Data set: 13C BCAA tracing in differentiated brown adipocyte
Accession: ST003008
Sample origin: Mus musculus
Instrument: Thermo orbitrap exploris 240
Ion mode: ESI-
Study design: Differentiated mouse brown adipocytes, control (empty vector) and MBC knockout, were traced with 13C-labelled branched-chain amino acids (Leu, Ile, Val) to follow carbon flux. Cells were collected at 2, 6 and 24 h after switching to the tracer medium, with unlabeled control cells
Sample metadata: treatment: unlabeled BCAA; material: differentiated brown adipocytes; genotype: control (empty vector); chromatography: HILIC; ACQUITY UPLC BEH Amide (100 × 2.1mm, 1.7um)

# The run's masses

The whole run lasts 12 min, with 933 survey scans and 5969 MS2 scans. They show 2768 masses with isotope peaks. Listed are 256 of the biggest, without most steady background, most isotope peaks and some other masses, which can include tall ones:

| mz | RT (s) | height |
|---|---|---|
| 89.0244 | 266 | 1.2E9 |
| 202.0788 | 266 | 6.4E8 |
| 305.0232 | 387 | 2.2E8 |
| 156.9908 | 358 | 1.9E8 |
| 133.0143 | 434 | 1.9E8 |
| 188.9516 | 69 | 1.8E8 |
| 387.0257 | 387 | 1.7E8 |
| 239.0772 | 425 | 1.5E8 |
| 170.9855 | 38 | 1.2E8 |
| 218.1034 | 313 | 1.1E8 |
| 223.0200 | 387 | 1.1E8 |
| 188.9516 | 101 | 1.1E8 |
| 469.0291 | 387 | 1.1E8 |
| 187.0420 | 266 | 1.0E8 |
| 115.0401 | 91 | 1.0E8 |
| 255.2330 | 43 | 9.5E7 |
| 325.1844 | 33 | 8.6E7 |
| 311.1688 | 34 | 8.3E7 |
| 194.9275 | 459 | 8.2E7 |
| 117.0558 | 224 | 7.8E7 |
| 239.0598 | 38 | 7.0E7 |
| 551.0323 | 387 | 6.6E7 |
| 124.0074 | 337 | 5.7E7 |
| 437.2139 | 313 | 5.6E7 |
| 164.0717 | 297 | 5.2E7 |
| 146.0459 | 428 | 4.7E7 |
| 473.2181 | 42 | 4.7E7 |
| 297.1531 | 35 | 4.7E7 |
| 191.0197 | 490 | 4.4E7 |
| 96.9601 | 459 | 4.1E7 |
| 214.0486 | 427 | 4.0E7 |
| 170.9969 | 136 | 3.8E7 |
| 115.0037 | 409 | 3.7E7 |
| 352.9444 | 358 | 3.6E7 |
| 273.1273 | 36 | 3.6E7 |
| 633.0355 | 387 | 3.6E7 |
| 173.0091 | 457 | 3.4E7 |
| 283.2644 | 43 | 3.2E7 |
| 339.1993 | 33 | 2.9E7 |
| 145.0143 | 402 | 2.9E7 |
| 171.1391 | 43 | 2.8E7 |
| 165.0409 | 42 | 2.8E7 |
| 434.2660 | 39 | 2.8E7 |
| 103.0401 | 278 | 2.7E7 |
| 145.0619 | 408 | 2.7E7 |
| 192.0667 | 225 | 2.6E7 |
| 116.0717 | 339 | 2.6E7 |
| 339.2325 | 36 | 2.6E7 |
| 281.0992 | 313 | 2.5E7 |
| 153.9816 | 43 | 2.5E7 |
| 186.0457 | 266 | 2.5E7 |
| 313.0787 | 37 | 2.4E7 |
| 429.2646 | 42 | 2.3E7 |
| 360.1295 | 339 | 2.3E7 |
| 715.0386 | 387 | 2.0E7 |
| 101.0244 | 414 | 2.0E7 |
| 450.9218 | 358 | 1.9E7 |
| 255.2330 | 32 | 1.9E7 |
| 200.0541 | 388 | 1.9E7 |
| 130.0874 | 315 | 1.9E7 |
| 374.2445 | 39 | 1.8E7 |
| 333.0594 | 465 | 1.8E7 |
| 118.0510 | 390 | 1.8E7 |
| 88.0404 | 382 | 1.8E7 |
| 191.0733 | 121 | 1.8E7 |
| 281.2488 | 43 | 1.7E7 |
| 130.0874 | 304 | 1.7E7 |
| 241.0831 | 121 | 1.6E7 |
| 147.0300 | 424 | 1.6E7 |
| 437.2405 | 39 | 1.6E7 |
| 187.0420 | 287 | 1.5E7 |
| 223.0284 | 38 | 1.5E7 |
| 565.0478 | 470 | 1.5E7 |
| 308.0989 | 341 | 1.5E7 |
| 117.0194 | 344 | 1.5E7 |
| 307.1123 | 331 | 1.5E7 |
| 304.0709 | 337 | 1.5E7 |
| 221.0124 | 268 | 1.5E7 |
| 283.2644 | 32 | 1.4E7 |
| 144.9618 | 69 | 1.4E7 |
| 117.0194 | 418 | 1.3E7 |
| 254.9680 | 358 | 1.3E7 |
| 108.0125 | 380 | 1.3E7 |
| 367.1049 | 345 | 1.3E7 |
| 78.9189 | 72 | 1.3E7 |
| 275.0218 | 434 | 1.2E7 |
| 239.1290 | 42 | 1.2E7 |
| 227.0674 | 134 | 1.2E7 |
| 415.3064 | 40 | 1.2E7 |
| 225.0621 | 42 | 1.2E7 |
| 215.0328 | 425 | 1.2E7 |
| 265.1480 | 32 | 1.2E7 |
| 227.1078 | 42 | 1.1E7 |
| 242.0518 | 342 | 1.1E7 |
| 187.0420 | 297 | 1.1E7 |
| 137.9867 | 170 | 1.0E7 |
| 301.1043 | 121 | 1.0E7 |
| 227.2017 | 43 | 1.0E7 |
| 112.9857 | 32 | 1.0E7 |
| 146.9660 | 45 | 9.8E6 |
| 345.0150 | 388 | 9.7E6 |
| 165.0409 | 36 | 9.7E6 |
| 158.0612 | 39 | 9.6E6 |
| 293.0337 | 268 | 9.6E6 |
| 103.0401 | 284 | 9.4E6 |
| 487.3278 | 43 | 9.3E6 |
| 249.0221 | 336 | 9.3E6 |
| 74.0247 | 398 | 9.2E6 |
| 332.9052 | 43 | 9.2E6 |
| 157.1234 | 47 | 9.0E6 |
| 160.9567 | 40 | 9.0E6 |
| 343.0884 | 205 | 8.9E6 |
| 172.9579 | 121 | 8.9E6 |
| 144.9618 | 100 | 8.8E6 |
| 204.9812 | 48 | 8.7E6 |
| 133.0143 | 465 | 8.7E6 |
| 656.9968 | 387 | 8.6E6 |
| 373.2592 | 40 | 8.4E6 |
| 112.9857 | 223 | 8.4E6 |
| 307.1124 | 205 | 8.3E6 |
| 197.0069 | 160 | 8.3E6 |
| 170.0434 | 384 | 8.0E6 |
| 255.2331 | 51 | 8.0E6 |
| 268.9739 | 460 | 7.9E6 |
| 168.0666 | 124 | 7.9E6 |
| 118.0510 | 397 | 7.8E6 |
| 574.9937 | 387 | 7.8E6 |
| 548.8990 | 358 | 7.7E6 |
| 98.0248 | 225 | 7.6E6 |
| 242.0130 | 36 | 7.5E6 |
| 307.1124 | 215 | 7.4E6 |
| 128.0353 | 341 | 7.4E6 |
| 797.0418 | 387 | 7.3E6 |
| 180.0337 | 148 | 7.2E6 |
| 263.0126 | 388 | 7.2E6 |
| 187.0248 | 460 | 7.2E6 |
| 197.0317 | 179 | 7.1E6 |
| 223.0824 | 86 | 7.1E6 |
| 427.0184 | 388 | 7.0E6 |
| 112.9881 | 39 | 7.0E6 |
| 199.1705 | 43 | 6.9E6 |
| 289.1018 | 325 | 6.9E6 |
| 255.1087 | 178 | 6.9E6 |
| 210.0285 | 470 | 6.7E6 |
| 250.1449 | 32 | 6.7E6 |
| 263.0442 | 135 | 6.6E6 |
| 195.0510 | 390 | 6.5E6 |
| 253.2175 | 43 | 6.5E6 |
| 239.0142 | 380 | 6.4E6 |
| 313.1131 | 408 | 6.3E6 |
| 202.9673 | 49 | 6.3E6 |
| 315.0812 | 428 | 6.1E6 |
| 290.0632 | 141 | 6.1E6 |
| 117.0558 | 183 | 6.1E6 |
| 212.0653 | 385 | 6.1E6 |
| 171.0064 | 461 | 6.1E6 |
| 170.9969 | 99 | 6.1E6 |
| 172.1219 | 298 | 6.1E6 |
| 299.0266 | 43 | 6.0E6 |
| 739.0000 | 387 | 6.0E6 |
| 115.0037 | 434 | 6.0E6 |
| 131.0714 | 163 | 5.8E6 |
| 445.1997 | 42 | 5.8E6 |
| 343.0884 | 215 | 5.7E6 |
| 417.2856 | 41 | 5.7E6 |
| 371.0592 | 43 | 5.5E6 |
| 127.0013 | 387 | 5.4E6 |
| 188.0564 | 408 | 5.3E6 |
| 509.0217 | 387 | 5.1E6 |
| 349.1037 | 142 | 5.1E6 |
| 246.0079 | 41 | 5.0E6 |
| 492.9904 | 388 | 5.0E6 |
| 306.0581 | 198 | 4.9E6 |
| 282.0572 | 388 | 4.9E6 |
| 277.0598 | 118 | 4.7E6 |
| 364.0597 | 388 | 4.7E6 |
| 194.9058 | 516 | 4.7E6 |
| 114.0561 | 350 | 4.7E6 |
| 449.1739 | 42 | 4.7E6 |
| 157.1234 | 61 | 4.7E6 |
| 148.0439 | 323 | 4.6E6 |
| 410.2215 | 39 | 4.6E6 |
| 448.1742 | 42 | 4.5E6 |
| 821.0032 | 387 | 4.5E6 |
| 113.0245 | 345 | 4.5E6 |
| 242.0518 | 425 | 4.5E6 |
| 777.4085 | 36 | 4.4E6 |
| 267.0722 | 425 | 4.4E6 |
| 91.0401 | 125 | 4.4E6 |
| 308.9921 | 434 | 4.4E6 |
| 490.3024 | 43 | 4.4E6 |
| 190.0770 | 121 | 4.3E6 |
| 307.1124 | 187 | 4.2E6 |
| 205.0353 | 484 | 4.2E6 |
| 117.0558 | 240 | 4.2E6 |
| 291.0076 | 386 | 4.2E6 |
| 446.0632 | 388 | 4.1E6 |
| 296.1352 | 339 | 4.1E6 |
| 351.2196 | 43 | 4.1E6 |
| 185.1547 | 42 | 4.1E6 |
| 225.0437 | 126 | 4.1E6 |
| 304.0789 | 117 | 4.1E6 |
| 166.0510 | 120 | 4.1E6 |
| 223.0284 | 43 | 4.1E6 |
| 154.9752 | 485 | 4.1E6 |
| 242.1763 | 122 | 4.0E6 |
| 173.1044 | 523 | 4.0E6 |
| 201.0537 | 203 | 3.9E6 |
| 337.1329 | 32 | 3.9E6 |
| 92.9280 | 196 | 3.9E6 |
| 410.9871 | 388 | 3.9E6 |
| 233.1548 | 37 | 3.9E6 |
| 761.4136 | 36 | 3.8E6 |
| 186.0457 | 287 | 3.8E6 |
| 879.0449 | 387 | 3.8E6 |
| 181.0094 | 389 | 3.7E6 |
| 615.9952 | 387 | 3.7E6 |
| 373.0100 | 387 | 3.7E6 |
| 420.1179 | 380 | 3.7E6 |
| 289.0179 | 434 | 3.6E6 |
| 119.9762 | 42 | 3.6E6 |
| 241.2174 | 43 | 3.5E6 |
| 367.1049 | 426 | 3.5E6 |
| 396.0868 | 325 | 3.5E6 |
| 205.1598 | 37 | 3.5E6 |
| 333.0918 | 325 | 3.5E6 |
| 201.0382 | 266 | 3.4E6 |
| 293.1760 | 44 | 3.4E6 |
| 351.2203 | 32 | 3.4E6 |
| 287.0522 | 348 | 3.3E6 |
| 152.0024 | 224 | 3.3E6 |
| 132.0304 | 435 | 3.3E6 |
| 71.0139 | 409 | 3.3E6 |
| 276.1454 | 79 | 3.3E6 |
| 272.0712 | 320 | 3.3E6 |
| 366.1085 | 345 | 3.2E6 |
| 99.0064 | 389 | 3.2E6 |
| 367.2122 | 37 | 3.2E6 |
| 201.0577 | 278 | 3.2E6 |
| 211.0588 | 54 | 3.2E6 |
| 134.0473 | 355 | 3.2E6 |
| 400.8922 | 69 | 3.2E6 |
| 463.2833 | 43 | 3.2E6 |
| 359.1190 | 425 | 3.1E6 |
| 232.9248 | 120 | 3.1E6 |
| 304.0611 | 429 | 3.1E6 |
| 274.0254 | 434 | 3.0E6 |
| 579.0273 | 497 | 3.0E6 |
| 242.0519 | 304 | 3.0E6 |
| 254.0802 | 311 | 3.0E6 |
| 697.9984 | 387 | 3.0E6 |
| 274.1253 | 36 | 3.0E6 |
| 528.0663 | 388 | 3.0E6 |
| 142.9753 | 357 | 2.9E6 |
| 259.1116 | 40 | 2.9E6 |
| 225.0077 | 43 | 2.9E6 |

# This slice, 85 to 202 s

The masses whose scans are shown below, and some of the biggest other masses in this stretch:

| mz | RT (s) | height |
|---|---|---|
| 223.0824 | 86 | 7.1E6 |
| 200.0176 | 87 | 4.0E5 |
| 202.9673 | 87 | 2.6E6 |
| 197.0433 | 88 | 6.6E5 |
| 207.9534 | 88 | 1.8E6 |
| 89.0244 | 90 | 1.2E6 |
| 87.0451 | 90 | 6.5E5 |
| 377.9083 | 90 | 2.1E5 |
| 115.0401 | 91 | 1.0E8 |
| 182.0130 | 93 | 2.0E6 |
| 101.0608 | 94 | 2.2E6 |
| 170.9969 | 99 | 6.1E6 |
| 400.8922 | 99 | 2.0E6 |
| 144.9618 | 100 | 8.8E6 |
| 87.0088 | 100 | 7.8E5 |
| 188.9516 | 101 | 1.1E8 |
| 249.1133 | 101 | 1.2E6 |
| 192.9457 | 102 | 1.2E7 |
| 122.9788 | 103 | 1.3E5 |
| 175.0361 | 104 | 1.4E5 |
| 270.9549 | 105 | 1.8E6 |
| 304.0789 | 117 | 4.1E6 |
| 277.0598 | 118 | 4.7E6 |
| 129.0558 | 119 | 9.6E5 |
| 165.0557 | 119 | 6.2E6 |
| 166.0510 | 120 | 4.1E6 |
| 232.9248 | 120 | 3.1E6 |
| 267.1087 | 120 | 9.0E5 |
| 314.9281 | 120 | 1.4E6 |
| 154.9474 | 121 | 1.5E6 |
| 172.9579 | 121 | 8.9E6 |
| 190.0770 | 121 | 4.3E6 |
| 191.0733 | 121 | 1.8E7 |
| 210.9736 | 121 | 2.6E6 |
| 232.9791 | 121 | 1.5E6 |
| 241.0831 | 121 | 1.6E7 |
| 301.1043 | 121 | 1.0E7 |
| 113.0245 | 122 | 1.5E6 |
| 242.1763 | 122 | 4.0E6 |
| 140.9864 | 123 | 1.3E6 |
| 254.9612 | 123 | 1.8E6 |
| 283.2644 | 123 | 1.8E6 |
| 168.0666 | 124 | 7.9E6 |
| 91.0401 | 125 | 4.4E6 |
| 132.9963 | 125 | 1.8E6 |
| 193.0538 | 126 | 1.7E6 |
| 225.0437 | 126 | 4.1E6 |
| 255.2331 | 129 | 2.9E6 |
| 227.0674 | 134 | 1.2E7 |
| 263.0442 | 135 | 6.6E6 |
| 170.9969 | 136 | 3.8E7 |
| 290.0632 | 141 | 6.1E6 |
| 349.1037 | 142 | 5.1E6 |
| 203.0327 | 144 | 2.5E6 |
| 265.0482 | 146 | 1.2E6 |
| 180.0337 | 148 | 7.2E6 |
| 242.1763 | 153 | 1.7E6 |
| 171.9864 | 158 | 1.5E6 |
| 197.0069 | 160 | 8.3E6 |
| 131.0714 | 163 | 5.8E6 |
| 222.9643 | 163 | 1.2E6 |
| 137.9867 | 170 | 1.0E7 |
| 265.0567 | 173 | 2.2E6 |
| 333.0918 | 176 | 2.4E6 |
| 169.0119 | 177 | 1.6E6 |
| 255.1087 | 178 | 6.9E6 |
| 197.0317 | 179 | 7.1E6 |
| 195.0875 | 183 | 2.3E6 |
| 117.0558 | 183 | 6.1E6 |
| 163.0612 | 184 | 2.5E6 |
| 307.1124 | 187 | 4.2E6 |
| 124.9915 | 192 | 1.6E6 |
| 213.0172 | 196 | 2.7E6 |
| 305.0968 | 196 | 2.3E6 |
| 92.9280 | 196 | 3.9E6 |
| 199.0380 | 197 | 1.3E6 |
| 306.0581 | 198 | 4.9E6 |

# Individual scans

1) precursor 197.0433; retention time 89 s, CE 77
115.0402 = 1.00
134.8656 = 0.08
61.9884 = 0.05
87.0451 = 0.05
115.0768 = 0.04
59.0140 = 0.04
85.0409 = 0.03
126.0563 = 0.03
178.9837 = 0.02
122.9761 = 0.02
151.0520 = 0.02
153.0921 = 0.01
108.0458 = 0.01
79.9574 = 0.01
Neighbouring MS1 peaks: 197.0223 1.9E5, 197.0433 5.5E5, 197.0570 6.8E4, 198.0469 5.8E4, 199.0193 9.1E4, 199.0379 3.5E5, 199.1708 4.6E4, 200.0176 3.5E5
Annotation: Composition C7H10NaO5-; not identified further. Another ion of the same compound would help confirm this. Estimated probability 0.93.
Annotated peaks:
  115.0402: C5H7O3-
  87.0451: C4H7O2-

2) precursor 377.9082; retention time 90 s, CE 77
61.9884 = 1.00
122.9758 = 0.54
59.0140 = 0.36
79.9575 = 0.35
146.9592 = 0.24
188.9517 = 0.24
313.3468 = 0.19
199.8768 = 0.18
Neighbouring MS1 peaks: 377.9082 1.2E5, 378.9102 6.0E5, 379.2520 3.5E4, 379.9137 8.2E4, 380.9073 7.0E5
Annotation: Likely inorganic or metal-containing ion. This scan alone may not settle the call. Estimated probability 0.78.

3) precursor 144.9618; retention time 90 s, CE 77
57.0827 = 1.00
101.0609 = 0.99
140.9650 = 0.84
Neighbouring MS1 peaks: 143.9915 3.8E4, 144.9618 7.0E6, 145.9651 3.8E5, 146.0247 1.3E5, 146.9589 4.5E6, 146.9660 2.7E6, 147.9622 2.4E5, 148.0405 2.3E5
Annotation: Best ion formula, uncertain: C6H3Cl2-. May be an in-source fragment.

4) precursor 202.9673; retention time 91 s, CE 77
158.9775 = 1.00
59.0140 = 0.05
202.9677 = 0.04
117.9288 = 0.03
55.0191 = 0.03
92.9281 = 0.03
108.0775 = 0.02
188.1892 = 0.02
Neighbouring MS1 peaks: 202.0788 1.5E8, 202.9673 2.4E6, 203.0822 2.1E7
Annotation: C8H5Cl2O2-; most likely C8H6Cl2O2 as [M-H]-. No structure assigned. Estimated probability 0.98.
Annotated peaks:
  202.9677: C8H5Cl2O2- (precursor)
  158.9775: C7H5Cl2-
  59.0140: C2H3O2-

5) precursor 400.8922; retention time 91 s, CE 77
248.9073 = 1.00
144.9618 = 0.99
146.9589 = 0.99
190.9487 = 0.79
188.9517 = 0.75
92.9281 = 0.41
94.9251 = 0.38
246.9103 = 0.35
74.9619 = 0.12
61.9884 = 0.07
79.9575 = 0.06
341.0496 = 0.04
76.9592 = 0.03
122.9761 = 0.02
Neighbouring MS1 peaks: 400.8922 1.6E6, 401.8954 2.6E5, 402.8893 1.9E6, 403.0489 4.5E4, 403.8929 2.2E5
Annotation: Likely inorganic or metal-containing ion. Estimated probability 0.80.

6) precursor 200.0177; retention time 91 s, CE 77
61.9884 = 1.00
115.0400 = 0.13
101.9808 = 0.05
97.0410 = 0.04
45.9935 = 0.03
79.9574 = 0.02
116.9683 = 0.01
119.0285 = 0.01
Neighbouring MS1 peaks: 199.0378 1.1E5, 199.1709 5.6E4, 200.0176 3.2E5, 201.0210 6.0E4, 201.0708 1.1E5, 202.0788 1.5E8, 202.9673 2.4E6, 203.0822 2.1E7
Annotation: Unassigned.

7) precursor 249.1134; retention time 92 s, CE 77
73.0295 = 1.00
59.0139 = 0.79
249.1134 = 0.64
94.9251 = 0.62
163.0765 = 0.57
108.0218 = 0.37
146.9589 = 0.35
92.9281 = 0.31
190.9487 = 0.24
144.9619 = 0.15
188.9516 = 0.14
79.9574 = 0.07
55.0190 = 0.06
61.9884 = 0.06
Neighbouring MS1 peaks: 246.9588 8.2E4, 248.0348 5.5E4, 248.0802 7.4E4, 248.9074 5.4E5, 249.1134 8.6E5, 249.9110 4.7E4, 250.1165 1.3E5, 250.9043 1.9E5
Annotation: C14H17O4-; most likely C14H18O4 as [M-H]-. No structure assigned. Estimated probability 0.93.
Annotated peaks:
  249.1134: C14H17O4- (precursor)
  163.0765: C10H11O2-
  108.0218: C6H4O2-•
  73.0295: C3H5O2-
  59.0139: C2H3O2-
  55.0190: C3H3O-

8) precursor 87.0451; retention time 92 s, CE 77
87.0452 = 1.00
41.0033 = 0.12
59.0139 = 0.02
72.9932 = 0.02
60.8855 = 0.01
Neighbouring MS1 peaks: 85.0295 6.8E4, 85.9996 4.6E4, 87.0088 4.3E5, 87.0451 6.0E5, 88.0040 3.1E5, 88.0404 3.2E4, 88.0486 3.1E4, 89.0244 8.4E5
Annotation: C4H7O2-; most likely C4H8O2 as [M-H]-. No structure assigned. Estimated probability 0.98.
Annotated peaks:
  87.0452: C4H7O2- (precursor)
  59.0139: C2H3O2-
  41.0033: C2HO-
Ranked candidates for C4H8O2 [M-H]-:
  0.37 butyrate, CCCC(=O)O
  0.16 isobutanoate, CC(C)C(=O)O
  0.47 other

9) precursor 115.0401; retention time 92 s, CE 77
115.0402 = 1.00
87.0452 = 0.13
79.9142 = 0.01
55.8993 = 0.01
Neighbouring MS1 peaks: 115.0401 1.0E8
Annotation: C5H7O3-; most likely C5H8O3 as [M-H]-. No structure assigned. Estimated probability 0.98.
Annotated peaks:
  115.0402: C5H7O3- (precursor)
  87.0452: C4H7O2-
Ranked candidates for C5H8O3 [M-H]-:
  0.11 2-Oxopentanoic acid, CCCC(=O)C(=O)O
  0.89 other

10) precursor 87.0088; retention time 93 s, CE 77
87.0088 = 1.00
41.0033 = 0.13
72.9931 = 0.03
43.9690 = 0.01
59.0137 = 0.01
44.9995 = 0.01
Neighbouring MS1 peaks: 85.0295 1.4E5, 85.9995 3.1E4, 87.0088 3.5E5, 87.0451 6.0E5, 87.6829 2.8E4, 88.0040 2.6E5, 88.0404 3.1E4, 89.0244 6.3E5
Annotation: Composition C3H3O3-; not identified further. Estimated probability 1.00.
Annotated peaks:
  87.0088: C3H3O3- (precursor)
  72.9931: C2HO3-
  59.0137: C2H3O2-
  41.0033: C2HO-

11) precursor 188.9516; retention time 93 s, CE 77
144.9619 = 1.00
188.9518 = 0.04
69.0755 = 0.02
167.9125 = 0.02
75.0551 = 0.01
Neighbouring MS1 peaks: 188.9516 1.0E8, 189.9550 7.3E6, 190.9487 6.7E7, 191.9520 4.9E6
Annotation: C7H3Cl2O2-; most likely C7H4Cl2O2 as [M-H]-. No structure assigned. Estimated probability 0.99.
Annotated peaks:
  188.9518: C7H3Cl2O2- (precursor)
  144.9619: C6H3Cl2-
Ranked candidates for C7H4Cl2O2 [M-H]-:
  0.41 2,4-Dichlorobenzoic acid, O=C(O)c1ccc(Cl)cc1Cl
  0.13 3,4-dichlorobenzoic acid, O=C(O)c1ccc(Cl)c(Cl)c1
  0.12 2,5-dichlorobenzoic acid, O=C(O)c1cc(Cl)ccc1Cl
  0.34 other

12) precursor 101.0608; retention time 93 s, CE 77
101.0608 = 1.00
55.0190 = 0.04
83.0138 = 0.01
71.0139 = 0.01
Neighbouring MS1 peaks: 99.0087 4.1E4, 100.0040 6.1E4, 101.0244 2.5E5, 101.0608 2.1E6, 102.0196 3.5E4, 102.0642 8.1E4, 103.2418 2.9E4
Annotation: Composition C5H9O2-; not identified further. May be an in-source fragment. Estimated probability 0.99.
Annotated peaks:
  101.0608: C5H9O2- (precursor)
  71.0139: C3H3O2-
  55.0190: C3H3O-

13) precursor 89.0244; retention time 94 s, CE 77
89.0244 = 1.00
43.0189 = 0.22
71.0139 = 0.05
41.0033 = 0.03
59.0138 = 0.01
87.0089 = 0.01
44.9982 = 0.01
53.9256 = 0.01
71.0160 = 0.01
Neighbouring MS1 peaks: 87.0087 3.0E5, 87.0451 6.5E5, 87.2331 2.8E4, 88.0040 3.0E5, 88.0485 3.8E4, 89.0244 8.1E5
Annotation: [M-H]- of Lactic acid (C3H6O3); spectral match. CC(O)C(=O)O.
Annotated peaks:
  89.0244: C3H5O3- (precursor)
  71.0139: C3H3O2-
  44.9982: CHO2-
  43.0189: C2H3O-
  41.0033: C2HO-

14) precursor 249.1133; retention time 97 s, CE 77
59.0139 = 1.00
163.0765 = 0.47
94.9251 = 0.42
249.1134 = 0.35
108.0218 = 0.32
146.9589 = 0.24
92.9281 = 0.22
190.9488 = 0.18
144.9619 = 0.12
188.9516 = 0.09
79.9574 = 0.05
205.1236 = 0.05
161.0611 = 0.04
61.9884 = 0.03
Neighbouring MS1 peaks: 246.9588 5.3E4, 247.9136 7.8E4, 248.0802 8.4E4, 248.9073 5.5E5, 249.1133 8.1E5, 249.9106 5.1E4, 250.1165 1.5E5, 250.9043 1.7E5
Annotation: C14H17O4-; most likely C14H18O4 as [M-H]-. No structure assigned. Estimated probability 0.92.
Annotated peaks:
  249.1134: C14H17O4- (precursor)
  205.1236: C13H17O2-
  163.0765: C10H11O2-
  161.0611: C10H9O2-
  108.0218: C6H4O2-•
  59.0139: C2H3O2-

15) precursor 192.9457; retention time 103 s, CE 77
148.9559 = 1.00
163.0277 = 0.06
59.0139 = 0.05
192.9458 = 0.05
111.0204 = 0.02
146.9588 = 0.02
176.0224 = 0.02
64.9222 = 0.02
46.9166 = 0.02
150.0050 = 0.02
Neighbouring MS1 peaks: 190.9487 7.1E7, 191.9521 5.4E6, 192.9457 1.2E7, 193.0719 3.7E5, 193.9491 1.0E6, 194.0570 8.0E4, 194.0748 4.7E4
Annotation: Precursor loses CO2 to 148.9559.

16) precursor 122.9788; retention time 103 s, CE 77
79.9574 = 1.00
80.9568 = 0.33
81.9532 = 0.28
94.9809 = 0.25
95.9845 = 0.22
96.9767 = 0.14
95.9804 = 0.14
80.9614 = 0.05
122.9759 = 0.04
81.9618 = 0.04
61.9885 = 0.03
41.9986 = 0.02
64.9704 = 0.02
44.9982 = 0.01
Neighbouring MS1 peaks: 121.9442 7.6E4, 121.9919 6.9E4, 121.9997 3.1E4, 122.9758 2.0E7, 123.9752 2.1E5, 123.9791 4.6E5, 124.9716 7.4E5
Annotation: Likely inorganic or metal-containing ion. Estimated probability 0.80.

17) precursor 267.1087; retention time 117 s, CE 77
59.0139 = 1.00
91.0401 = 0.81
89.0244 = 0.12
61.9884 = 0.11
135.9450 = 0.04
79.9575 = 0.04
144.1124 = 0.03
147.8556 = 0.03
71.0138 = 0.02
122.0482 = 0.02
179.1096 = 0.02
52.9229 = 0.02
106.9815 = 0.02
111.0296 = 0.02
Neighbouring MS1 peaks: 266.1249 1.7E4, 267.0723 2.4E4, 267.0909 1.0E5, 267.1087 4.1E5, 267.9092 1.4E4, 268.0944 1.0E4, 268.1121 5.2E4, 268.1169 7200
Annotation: Best ion formula, uncertain: C10H19O8-. Estimated probability 0.67.
Annotated peaks:
  91.0401: C3H7O3-
  89.0244: C3H5O3-
  59.0139: C2H3O2-

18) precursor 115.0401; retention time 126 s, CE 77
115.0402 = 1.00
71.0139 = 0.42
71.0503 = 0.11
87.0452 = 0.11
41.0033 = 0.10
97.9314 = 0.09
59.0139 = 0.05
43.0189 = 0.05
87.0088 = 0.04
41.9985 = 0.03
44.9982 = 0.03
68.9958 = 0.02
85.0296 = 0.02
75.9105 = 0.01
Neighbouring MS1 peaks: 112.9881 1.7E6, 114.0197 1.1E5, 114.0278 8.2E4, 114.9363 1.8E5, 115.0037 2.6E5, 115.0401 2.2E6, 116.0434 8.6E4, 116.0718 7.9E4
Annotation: Composition C5H7O3-; not identified further. Estimated probability 1.00.
Annotated peaks:
  115.0402: C5H7O3- (precursor)
  87.0452: C4H7O2-
  87.0088: C3H3O3-
  71.0503: C4H7O-
  71.0139: C3H3O2-
  59.0139: C2H3O2-
  44.9982: CHO2-
  43.0189: C2H3O-
  41.0033: C2HO-

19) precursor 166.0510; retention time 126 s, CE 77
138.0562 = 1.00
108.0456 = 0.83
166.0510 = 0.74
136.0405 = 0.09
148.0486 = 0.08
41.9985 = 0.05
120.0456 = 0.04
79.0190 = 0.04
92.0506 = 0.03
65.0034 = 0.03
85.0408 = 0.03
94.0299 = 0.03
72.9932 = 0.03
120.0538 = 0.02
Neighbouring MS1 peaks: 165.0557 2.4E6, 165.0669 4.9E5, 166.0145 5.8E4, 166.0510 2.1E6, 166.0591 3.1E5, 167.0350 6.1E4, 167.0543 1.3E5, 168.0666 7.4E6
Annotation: Putatively Pyridoxal (C8H9NO3, [M-H]-): Cc1ncc(CO)c(C=O)c1O.
Annotated peaks:
  166.0510: C8H8NO3- (precursor)
  138.0562: C7H8NO2-
  136.0405: C7H6NO2-
  120.0456: C7H6NO-
  108.0456: C6H6NO-
  94.0299: C5H4NO-
  92.0506: C6H6N-
  79.0190: C5H3O-
  65.0034: C4HO-

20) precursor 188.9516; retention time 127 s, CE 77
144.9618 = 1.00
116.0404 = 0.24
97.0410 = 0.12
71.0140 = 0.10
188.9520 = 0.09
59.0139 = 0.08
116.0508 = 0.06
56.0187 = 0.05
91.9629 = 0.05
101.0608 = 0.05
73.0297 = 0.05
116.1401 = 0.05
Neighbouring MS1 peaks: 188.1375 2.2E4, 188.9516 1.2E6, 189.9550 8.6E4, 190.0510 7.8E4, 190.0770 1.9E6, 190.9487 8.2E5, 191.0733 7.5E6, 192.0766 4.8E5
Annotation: C7H3Cl2O2-; most likely C7H4Cl2O2 as [M-H]-. No structure assigned. Estimated probability 0.97. Class: Benzene and substituted derivatives.
Annotated peaks:
  188.9520: C7H3Cl2O2- (precursor)
  144.9618: C6H3Cl2-
  71.0140: C3H3O2-
Ranked candidates for C7H4Cl2O2 [M-H]-:
  0.35 2,4-Dichlorobenzoic acid, O=C(O)c1ccc(Cl)cc1Cl
  0.11 2,6-dichlorobenzoic acid, O=C(O)c1c(Cl)cccc1Cl
  0.05 2,5-dichlorobenzoic acid, O=C(O)c1cc(Cl)ccc1Cl
  0.04 3,4-dichlorobenzoic acid, O=C(O)c1ccc(Cl)c(Cl)c1
  0.04 2,3-dichlorobenzoic acid, O=C(O)c1cccc(Cl)c1Cl
  0.41 other

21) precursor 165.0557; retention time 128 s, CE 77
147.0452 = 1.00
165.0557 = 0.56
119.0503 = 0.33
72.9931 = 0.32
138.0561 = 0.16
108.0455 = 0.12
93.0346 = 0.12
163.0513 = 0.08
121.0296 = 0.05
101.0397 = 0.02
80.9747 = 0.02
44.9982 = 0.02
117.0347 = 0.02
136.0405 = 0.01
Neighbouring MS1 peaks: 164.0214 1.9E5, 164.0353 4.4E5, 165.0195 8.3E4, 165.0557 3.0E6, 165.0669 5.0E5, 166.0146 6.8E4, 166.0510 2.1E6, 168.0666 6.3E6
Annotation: Composition C9H9O3-; not identified further. Estimated probability 1.00.
Annotated peaks:
  147.0452: C9H7O2-
  121.0296: C7H5O2-
  119.0503: C8H7O-
  93.0346: C6H5O-
  72.9931: C2HO3-

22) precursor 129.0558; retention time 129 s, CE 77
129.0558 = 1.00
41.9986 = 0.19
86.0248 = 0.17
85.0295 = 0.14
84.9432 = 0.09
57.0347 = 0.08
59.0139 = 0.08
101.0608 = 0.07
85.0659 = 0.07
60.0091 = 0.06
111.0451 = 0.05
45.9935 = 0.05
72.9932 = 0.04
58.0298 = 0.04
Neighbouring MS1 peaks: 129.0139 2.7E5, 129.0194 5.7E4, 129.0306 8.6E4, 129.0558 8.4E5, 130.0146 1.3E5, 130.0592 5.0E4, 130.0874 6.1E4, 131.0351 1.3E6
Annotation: Composition C6H9O3-; not identified further.

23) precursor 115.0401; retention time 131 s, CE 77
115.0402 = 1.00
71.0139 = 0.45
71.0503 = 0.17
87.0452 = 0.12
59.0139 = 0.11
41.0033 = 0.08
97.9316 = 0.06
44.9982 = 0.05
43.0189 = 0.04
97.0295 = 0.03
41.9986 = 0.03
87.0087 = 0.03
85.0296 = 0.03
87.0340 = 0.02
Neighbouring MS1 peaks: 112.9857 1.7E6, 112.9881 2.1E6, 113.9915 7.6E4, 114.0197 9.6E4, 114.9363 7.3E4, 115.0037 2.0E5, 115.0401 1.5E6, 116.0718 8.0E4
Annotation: Composition C5H7O3-; not identified further. Estimated probability 1.00.
Annotated peaks:
  115.0402: C5H7O3- (precursor)
  97.0295: C5H5O2-
  87.0452: C4H7O2-
  87.0087: C3H3O3-
  85.0296: C4H5O2-
  71.0503: C4H7O-
  71.0139: C3H3O2-
  59.0139: C2H3O2-
  44.9982: CHO2-
  43.0189: C2H3O-
  41.0033: C2HO-

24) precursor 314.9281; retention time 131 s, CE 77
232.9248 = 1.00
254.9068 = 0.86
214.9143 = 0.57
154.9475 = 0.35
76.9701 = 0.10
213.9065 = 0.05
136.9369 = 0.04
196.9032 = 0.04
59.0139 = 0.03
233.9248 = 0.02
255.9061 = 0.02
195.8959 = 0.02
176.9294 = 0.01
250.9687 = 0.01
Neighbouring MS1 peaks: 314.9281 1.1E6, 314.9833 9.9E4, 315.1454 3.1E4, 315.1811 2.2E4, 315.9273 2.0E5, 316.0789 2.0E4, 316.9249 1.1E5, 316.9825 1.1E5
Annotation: Likely inorganic or metal-containing ion. Estimated probability 0.80.

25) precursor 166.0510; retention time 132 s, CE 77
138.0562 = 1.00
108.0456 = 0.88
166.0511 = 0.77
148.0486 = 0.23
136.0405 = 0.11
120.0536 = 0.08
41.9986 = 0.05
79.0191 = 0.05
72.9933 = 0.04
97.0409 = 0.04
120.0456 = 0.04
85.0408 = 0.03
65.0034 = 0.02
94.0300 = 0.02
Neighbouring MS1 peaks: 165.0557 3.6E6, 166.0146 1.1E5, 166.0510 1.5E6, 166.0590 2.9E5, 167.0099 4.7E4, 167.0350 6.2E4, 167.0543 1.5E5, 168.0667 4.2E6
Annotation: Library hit: Pyridoxal; C8H9NO3; [M-H]-; C(=O)c1c(CO)cnc(C)c1O. Compound class: Organoheterocyclic compounds / Pyridines and derivatives.
Annotated peaks:
  166.0511: C8H8NO3- (precursor)
  138.0562: C7H8NO2-
  136.0405: C7H6NO2-
  120.0456: C7H6NO-
  108.0456: C6H6NO-
  94.0300: C5H4NO-
  79.0191: C5H3O-
  65.0034: C4HO-

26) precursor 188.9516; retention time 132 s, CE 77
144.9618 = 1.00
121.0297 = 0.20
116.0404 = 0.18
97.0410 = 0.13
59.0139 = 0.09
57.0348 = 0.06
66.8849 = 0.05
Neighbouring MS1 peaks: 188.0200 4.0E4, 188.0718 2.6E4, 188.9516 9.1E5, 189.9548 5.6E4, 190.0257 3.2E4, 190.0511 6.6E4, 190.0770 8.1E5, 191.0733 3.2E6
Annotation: C7H3Cl2O2-; most likely C7H4Cl2O2 as [M-H]-. No structure assigned. Estimated probability 0.98. Class: Benzene and substituted derivatives.
Annotated peaks:
  144.9618: C6H3Cl2-
Ranked candidates for C7H4Cl2O2 [M-H]-:
  0.29 2,4-Dichlorobenzoic acid, O=C(O)c1ccc(Cl)cc1Cl
  0.14 2,6-dichlorobenzoic acid, O=C(O)c1c(Cl)cccc1Cl
  0.11 3,4-dichlorobenzoic acid, O=C(O)c1ccc(Cl)c(Cl)c1
  0.08 2,5-dichlorobenzoic acid, O=C(O)c1cc(Cl)ccc1Cl
  0.04 2,3-dichlorobenzoic acid, O=C(O)c1cccc(Cl)c1Cl
  0.34 other

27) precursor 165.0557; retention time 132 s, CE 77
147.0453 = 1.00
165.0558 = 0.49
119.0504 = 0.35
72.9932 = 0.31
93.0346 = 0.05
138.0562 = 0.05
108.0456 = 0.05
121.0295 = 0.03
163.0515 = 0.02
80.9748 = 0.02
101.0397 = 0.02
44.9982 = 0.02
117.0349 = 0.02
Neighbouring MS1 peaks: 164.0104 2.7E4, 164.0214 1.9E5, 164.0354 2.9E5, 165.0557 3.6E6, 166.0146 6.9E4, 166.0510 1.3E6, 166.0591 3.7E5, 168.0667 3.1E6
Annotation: Composition C9H9O3-; not identified further. Estimated probability 1.00.
Annotated peaks:
  147.0453: C9H7O2-
  119.0504: C8H7O-
  93.0346: C6H5O-
  72.9932: C2HO3-

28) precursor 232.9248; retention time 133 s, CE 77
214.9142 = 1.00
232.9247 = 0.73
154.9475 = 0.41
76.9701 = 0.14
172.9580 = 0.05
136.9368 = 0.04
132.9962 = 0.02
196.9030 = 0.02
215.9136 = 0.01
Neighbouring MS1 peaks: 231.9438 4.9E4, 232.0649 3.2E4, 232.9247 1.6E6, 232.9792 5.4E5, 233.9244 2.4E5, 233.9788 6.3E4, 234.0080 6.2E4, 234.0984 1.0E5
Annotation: Likely inorganic or metal-containing ion. Estimated probability 0.80.

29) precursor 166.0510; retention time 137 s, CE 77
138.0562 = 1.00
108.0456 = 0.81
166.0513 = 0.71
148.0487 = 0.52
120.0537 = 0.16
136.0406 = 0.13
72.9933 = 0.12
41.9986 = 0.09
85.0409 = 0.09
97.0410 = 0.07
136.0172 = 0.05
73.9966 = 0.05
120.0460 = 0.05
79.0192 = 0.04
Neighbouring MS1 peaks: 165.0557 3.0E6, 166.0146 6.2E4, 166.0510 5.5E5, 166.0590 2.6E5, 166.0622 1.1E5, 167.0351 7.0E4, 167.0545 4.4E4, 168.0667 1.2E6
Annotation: Precursor loses CO to 138.0562, CH2O to 136.0406. By mass alone: 138.0562 C7H8NO2-, 108.0456 C6H6NO-, 97.0410 C4H5N2O-, 85.0409 C3H5N2O-, 72.9933 C2HO3-.

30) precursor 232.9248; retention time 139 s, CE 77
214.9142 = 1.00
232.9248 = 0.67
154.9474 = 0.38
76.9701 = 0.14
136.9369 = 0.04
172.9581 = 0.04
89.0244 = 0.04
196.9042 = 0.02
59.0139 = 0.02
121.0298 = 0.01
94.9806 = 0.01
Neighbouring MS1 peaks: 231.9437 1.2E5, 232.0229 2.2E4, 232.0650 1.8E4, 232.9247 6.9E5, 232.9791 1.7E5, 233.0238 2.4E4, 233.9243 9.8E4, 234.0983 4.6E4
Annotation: Likely inorganic or metal-containing ion. Estimated probability 0.80.

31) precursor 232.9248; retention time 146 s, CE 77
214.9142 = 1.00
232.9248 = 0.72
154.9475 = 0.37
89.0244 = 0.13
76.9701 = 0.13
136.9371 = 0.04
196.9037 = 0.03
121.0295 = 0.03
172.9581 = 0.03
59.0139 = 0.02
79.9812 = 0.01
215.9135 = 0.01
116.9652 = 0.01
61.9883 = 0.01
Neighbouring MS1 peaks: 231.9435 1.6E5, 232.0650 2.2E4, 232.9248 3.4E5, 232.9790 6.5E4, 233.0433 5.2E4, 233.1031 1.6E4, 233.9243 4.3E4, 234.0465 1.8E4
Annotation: Likely inorganic or metal-containing ion. Estimated probability 0.80.

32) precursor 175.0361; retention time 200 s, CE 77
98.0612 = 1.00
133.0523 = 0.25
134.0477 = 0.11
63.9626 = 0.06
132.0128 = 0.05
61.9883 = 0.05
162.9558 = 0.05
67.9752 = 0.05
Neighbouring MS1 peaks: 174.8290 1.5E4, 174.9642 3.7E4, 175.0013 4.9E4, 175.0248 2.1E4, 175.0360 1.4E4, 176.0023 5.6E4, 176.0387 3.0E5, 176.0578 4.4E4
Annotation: Not annotated. The spectrum may be mixed.

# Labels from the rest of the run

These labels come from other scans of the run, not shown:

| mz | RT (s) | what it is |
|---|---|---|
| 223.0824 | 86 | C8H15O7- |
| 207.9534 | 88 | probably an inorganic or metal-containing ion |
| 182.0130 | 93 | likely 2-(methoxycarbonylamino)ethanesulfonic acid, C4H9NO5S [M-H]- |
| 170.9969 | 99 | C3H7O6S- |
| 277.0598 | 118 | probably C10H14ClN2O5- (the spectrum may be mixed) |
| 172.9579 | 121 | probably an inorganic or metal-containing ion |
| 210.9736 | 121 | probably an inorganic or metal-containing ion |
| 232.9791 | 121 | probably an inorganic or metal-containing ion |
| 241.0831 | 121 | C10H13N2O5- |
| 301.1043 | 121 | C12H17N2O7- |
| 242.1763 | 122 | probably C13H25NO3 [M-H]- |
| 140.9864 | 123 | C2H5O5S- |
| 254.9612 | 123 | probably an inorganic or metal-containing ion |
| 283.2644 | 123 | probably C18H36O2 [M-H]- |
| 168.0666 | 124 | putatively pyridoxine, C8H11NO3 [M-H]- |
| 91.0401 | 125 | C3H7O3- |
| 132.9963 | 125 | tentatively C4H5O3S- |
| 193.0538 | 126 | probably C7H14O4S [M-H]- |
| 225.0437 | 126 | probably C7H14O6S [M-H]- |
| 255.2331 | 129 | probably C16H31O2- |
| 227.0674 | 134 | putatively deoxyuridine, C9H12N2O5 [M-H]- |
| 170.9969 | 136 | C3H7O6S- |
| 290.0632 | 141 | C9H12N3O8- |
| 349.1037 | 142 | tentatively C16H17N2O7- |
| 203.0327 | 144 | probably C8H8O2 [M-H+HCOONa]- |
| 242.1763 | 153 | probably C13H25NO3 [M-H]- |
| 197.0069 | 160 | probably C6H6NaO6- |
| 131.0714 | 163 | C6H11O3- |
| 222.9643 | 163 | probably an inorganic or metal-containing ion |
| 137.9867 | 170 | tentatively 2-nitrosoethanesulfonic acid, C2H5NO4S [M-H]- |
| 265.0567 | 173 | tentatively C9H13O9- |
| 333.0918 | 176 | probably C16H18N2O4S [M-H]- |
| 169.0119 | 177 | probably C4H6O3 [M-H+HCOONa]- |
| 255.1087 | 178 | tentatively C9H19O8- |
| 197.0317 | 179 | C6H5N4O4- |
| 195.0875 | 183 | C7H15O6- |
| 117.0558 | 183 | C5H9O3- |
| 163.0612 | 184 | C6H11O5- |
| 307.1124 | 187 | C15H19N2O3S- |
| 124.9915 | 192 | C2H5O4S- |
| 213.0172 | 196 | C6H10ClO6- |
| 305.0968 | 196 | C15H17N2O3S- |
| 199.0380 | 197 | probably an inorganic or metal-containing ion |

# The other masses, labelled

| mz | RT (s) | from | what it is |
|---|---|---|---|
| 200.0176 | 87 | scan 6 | unassigned |
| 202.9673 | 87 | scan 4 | probably C8H6Cl2O2 [M-H]- |
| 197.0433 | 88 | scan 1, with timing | probably [M-H+CH3COONa]- of the molecule that gives 115.0401 (C5H8O3) |
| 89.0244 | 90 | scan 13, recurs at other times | putatively Lactic acid, C3H6O3 [M-H]- (perhaps background, or a peak's tail) |
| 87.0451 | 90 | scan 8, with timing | C4H7O2-, probably an in-source fragment of the molecule that gives 115.0401 (C5H8O3) |
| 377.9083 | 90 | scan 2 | probably an inorganic or metal-containing ion |
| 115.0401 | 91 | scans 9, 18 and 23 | probably C5H8O3 [M-H]- |
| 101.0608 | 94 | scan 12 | C5H9O2- |
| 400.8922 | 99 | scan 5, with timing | probably [2M+Na-2H]- of the molecule that gives 188.9516 (C7H4Cl2O2) |
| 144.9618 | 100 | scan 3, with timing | C6H3Cl2-, probably an in-source fragment of the molecule that gives 188.9516 (C7H4Cl2O2) |
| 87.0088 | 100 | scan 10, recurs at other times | C3H3O3- (perhaps background, or a peak's tail) |
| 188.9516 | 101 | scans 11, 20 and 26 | probably C7H4Cl2O2 [M-H]- |
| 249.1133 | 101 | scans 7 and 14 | probably C14H18O4 [M-H]- |
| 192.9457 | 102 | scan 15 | unassigned |
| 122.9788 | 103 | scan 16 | probably an inorganic or metal-containing ion |
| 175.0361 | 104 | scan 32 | unassigned |
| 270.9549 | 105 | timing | probably [M-H+CH3COONa]- of the molecule that gives 188.9516 (C7H4Cl2O2) |
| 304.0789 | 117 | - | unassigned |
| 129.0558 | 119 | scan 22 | probably C6H9O3- |
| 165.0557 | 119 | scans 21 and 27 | C9H9O3- |
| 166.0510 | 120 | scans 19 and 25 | putatively Pyridoxal, C8H9NO3 [M-H]- |
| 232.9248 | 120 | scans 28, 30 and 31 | probably an inorganic or metal-containing ion |
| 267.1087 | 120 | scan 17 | tentatively C10H19O8- |
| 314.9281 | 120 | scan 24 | probably an inorganic or metal-containing ion |
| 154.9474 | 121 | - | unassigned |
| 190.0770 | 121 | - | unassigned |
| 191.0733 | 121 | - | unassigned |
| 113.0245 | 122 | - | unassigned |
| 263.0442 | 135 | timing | probably [M+Cl]- of the molecule that gives 227.0674 (putatively deoxyuridine) |
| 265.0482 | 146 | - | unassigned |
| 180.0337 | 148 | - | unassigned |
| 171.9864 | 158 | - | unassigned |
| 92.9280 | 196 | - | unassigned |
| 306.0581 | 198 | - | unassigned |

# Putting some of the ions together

- At 91 s, 3 masses probably come from one molecule, C5H8O3: 115.0401 [M-H]-, 197.0433 [M-H+CH3COONa]- and 87.0451 fragment.
- At 101 s, 4 masses probably come from one molecule, C7H4Cl2O2: 188.9516 [M-H]-, 270.9549 [M-H+CH3COONa]-, 400.8922 [2M+Na-2H]- and 144.9618 fragment.
- At 134 s, 2 masses probably come from one molecule, putatively deoxyuridine (C9H12N2O5): 227.0674 [M-H]- and 263.0442 [M+Cl]-.